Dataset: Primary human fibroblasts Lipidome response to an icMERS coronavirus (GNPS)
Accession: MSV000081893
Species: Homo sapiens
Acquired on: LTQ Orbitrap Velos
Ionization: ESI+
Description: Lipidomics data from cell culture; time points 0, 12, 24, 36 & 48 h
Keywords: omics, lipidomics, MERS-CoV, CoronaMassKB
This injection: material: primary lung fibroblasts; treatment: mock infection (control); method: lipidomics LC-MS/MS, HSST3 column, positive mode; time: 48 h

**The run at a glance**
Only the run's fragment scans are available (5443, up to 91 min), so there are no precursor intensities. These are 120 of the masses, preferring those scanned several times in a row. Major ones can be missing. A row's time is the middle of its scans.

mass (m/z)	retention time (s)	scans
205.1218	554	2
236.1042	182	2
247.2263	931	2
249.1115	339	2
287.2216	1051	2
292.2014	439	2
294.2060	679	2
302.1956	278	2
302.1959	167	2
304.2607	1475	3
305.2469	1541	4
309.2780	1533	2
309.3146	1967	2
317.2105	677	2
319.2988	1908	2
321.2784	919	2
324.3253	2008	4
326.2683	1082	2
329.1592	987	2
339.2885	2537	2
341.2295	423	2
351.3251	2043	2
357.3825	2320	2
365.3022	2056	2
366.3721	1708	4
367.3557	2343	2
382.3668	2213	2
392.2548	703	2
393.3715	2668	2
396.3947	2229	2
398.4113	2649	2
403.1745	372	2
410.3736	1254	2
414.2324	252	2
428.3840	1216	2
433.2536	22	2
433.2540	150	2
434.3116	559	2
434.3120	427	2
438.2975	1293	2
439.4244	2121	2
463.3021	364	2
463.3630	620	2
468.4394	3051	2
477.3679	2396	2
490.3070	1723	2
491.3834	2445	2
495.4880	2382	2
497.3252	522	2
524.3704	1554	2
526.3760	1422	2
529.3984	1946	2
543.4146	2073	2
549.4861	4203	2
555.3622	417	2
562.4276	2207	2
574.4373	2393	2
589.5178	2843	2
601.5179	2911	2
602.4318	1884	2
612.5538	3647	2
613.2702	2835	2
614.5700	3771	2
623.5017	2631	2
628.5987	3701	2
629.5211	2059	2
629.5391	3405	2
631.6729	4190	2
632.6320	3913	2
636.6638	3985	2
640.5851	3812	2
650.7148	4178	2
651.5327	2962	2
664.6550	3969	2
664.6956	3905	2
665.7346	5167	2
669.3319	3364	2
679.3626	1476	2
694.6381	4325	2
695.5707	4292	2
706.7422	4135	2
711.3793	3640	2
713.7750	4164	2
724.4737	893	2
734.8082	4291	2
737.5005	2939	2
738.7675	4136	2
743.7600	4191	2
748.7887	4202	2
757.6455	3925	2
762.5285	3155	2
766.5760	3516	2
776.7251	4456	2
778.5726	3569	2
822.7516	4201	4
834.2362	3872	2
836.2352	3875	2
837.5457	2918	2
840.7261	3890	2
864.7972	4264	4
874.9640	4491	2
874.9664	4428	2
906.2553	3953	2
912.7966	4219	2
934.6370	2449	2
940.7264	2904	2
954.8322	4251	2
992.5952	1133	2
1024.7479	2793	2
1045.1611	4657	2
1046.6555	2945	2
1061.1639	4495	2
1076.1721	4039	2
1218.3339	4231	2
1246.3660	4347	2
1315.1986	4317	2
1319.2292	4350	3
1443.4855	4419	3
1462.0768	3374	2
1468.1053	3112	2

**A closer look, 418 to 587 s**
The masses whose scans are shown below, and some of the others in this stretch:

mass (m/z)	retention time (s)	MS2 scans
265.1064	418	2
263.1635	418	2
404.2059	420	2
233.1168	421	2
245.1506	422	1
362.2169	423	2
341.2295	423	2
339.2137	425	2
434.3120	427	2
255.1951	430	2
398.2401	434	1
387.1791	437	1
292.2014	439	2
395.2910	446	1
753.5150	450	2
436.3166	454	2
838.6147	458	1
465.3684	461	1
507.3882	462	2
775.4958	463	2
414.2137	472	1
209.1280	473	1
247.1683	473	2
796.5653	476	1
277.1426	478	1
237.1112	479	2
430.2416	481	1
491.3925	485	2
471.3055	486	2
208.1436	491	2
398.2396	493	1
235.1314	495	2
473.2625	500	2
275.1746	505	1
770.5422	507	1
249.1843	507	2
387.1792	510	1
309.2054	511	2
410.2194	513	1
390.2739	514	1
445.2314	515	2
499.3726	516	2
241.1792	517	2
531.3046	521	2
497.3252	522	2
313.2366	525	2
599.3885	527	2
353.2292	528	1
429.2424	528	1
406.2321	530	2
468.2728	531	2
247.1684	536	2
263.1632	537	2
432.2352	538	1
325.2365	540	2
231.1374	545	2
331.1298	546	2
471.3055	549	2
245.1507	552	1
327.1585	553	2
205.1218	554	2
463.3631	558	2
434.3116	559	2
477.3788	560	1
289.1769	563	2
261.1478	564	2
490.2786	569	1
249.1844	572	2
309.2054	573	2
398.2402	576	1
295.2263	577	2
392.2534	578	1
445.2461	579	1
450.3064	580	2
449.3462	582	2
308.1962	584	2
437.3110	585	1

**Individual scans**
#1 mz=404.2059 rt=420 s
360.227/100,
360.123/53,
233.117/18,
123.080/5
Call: Best ion formula, uncertain: C22H31ClN3O2+. A better scan would help confirm this. Much of the strong signal is not assigned to this ion.

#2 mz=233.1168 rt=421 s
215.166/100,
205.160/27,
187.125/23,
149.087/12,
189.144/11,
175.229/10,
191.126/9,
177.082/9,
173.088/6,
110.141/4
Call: Best ion formula, uncertain: C14H17O3+. A better scan would help confirm this. Much of the strong signal is not assigned to this ion.

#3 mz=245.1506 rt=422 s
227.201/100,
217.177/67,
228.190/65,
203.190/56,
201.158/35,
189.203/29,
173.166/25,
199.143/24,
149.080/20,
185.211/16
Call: Fragments with one fitting formula: 173.166 C9H21N2O+. Formula: undetermined. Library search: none.

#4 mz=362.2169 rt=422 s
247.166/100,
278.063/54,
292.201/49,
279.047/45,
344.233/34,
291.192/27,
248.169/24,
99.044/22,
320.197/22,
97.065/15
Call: Best ion formula, uncertain: C17H32NO7+. This spectrum alone may not be enough to confirm it.

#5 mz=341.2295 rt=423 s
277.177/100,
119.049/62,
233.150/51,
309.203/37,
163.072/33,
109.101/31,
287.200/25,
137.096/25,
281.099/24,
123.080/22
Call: Mass differences fit CH4O to 309.203. Fragments with one fitting formula: 109.101 C8H13+. Formula: undetermined. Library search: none.

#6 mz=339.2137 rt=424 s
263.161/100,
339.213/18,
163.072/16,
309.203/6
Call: Candidate ion formulas, none certain: C17H32NaO5+ 0.19. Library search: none.

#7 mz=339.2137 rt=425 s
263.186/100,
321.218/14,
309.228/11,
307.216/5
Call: Candidate ion formulas, none certain: C19H31O5+ 0.08. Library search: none.

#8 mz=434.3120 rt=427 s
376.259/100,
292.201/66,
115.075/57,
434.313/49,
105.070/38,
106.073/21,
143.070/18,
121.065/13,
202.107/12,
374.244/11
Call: Fragments with one fitting formula: 105.070 C8H9+. Formula: undetermined. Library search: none.

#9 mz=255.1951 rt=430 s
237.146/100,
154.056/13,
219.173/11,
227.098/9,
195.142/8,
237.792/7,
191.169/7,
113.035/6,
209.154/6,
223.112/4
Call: Composition C15H27O3+; not identified further. A better scan would help confirm this. Much of the strong signal is not assigned to this ion.

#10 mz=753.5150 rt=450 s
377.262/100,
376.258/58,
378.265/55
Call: Possibly a dimer of the ion at 377.262. Candidate ion formulas, none certain: C41H74N2O8P+ 0.10. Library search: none.

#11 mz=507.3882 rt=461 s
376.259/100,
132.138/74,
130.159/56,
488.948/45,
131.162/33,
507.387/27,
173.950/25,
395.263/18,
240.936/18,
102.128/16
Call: Fragments with one fitting formula: 132.138 C7H18NO+, 130.159 C8H20N+, 102.128 C6H16N+. Formula: undetermined. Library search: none.

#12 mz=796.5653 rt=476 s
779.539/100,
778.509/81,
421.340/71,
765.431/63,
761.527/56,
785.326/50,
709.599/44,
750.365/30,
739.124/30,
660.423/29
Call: Mass differences fit NH3 to 779.539, H2O + NH3 to 761.527. Formula: undetermined. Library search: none.

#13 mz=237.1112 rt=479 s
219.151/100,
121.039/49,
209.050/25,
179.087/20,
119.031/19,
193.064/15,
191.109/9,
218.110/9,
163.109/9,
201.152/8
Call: Composition C13H17O4+; not identified further. A better scan would help confirm this. Much of the strong signal is not assigned to this ion.

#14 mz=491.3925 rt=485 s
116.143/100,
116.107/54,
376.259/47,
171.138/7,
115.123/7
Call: Fragments with one fitting formula: 116.143 C7H18N+, 115.123 C6H15N2+. Candidate ion formulas, none certain: C28H51N4O3+ 0.29. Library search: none.

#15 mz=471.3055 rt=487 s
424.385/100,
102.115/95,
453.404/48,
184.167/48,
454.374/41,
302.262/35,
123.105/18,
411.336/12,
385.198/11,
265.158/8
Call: Best ion formula, uncertain: C24H43N2O7+. A better scan would help confirm this. Much of the strong signal is not assigned to this ion.

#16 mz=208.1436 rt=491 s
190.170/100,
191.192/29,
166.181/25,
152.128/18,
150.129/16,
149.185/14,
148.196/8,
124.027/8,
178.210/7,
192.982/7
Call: Composition C11H18N3O+; not identified further. A better scan would help confirm this. Much of the strong signal is not assigned to this ion.

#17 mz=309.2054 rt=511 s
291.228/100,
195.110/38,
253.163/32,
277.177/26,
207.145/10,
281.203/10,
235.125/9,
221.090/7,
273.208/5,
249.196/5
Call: Best ion formula, uncertain: C18H29O4+. A better scan would help confirm this. Much of the strong signal is not assigned to this ion.

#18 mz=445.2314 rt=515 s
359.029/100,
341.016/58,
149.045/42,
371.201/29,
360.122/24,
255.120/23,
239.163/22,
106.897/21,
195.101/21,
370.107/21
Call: Reads as siloxane background ion. A better scan would help confirm this. Estimated probability 0.93.

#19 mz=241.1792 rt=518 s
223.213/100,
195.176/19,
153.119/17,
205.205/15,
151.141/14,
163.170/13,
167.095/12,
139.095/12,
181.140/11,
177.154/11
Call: Composition C14H25O3+; not identified further. A better scan would help confirm this. Much of the strong signal is not assigned to this ion.

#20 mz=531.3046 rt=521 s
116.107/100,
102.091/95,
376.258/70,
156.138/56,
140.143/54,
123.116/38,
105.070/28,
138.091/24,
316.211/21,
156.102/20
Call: Fragments with one fitting formula: 156.102 C8H14NO2+, 140.143 C9H18N+, 123.116 C9H15+, 105.070 C8H9+. Candidate ion formulas, none certain: C29H43N2O7+ 0.33. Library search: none.

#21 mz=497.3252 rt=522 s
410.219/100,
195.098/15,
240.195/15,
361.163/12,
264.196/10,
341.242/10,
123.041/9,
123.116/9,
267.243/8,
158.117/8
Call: Fragments with one fitting formula: 123.116 C9H15+. Formula: undetermined. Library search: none.

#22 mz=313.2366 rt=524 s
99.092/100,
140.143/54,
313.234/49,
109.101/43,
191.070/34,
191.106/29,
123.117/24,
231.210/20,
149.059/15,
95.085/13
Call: Best ion formula, uncertain: C18H33O4+. A better scan would help confirm this.

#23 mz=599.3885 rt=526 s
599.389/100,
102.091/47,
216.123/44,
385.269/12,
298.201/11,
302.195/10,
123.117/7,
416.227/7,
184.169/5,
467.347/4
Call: Fragments with one fitting formula: 123.117 C9H15+. Candidate ion formulas, none certain: C31H55N2O9+ 0.13. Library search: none.

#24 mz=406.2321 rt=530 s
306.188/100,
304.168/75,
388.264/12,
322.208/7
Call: Composition C21H32N3O5+; not identified further. A better scan would help confirm this. Much of the strong signal is not assigned to this ion.

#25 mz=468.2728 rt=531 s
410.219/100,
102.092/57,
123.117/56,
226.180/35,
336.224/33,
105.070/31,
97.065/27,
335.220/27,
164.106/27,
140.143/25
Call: Fragments with one fitting formula: 140.143 C9H18N+, 123.117 C9H15+, 105.070 C8H9+, 102.092 C5H12NO+. Formula: undetermined. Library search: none.

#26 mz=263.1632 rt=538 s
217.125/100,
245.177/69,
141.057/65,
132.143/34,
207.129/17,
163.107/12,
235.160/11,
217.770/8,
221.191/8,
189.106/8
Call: Composition C16H23O3+; not identified further. A better scan would help confirm this. Much of the strong signal is not assigned to this ion.

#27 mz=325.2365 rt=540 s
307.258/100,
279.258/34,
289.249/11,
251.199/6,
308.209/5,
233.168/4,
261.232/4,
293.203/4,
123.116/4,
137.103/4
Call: Composition C19H33O4+; not identified further. A better scan would help confirm this. Much of the strong signal is not assigned to this ion.

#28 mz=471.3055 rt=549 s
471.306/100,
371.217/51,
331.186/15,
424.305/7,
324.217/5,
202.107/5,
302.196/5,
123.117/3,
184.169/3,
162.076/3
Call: Best ion formula, uncertain: C24H43N2O7+. Estimated probability 0.78.
Peak formulas, by exact mass: m/z 123.117 C9H15+; m/z 162.076 C6H12NO4+; m/z 184.169 C11H22NO+; m/z 202.107 C9H16NO4+; m/z 302.196 C15H28NO5+ loss of C9H15NO2; m/z 324.217 C18H30NO4+ loss of C6H13NO3; m/z 331.186 C15H27N2O6+ loss of C9H16O; m/z 371.217 C18H31N2O6+ loss of C6H12O; m/z 471.306 C24H43N2O7+ (precursor)

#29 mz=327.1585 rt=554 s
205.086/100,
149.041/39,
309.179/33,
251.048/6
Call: Best ion formula, uncertain: C20H23O4+. Estimated probability 0.84.
Peak formulas, by exact mass: m/z 205.086 C12H13O3+ loss of C8H10O
Candidates for C20H22O4 [M+H]+, with the chance of each: bis(2,4-dimethylphenyl) butanedioate, Cc1ccc(OC(=O)CCC(=O)Oc2ccc(C)cc2C)c(C)c1, p=0.12; Cc1cc(C)cc(OC(=O)c2oc3c(c2C)C(=O)CC(C)(C)C3)c1, p=0.05; none of these, p=0.83

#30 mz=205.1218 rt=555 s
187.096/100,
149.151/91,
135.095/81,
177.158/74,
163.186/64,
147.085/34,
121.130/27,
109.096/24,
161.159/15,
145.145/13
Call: Composition C13H17O2+; not identified further. A better scan would help confirm this. Much of the strong signal is not assigned to this ion.

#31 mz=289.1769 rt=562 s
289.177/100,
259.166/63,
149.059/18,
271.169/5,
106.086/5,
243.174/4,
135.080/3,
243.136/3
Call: Best ion formula, uncertain: C18H25O3+. This spectrum alone may not be enough to confirm it.

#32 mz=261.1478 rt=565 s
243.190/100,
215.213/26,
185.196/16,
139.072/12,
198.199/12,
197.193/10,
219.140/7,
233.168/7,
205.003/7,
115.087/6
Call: Composition C16H21O3+; not identified further. A better scan would help confirm this. Much of the strong signal is not assigned to this ion.

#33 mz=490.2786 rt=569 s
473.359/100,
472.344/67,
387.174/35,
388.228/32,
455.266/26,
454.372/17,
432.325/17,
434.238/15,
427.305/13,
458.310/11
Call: Best ion formula, uncertain: C27H40NO7+. Much of the strong signal is not assigned to this ion.

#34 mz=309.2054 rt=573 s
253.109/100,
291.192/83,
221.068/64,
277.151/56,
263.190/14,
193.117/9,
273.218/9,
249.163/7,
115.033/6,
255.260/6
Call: Best ion formula, uncertain: C18H29O4+. Much of the strong signal is not assigned to this ion.

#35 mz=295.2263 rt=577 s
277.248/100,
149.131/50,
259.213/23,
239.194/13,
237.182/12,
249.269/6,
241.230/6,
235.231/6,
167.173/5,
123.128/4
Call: Best ion formula, uncertain: C18H31O3+. Much of the strong signal is not assigned to this ion.

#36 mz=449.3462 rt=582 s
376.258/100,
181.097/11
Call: Candidate ion formulas, none certain: C25H45N4O3+ 0.77. The first would be C25H44N4O3 as [M+H]+. Under C25H45N4O3+: peaks explained: 376.258 C21H34N3O3+, 181.097 C9H13N2O2+. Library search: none.

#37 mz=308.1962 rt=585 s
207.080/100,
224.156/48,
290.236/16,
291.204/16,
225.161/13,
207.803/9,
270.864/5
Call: Best ion formula, uncertain: C16H26N3O3+. A better scan would help confirm this. Much of the strong signal is not assigned to this ion.

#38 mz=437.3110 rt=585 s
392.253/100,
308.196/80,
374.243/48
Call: Best ion formula, uncertain: C23H41N4O4+. Estimated probability 0.54.
Peak formulas, by exact mass: m/z 308.196 C16H26N3O3+ loss of C7H15NO; m/z 374.243 C21H32N3O3+; m/z 392.253 C21H34N3O4+ loss of C2H7N

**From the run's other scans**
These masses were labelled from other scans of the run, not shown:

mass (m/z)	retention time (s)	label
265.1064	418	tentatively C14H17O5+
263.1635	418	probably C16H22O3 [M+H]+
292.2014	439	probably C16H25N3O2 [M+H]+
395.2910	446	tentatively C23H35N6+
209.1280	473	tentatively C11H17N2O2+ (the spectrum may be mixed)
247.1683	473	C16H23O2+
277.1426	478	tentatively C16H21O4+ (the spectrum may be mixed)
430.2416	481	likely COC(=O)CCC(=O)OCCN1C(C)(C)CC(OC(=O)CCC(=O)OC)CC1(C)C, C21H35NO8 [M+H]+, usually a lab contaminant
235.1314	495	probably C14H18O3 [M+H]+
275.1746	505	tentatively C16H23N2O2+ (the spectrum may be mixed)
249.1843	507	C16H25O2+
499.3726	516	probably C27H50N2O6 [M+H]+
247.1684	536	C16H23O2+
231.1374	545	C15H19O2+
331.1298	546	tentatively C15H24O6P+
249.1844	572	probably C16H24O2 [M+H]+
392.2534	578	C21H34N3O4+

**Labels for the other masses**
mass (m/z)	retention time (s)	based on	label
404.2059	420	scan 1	tentatively C22H31ClN3O2+ (the spectrum may be mixed)
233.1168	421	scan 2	tentatively C14H17O3+ (the spectrum may be mixed)
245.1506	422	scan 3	unlabelled
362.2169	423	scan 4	tentatively C17H32NO7+
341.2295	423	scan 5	unlabelled
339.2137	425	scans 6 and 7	unlabelled
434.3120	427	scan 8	unlabelled
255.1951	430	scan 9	probably C15H27O3+ (the spectrum may be mixed)
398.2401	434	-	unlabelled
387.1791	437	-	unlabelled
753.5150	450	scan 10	unlabelled
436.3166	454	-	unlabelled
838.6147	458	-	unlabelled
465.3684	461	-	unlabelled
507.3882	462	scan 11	unlabelled
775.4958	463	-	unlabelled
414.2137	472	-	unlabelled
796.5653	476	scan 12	unlabelled
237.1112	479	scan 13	probably C13H17O4+ (the spectrum may be mixed)
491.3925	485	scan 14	unlabelled
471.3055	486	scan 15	tentatively C24H43N2O7+ (the spectrum may be mixed)
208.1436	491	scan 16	probably C11H18N3O+ (the spectrum may be mixed)
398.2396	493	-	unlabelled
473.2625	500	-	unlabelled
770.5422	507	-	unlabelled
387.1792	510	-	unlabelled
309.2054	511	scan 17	tentatively C18H29O4+ (the spectrum may be mixed)
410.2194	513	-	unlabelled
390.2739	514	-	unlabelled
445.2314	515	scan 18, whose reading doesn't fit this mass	unlabelled
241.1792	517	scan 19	probably C14H25O3+ (the spectrum may be mixed)
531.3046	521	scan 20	unlabelled
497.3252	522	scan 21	unlabelled
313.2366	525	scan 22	tentatively C18H33O4+
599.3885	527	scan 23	unlabelled
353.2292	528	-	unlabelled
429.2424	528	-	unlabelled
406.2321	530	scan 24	probably C21H32N3O5+ (the spectrum may be mixed)
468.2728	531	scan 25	unlabelled
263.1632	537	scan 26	probably C16H23O3+ (the spectrum may be mixed)
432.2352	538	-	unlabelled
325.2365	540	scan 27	probably C19H33O4+ (the spectrum may be mixed)
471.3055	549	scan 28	tentatively C24H43N2O7+
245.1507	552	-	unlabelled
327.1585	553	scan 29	tentatively C20H23O4+
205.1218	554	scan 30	probably C13H17O2+ (the spectrum may be mixed)
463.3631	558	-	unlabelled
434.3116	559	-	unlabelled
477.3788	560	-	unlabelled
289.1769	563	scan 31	tentatively C18H25O3+
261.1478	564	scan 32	probably C16H21O3+ (the spectrum may be mixed)
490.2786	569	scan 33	tentatively C27H40NO7+ (the spectrum may be mixed)
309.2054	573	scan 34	tentatively C18H29O4+ (the spectrum may be mixed)
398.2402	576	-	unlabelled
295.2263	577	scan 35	tentatively C18H31O3+ (the spectrum may be mixed)
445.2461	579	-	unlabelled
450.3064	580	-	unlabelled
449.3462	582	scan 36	unlabelled
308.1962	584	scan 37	tentatively C16H26N3O3+ (the spectrum may be mixed)
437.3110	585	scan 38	tentatively C23H41N4O4+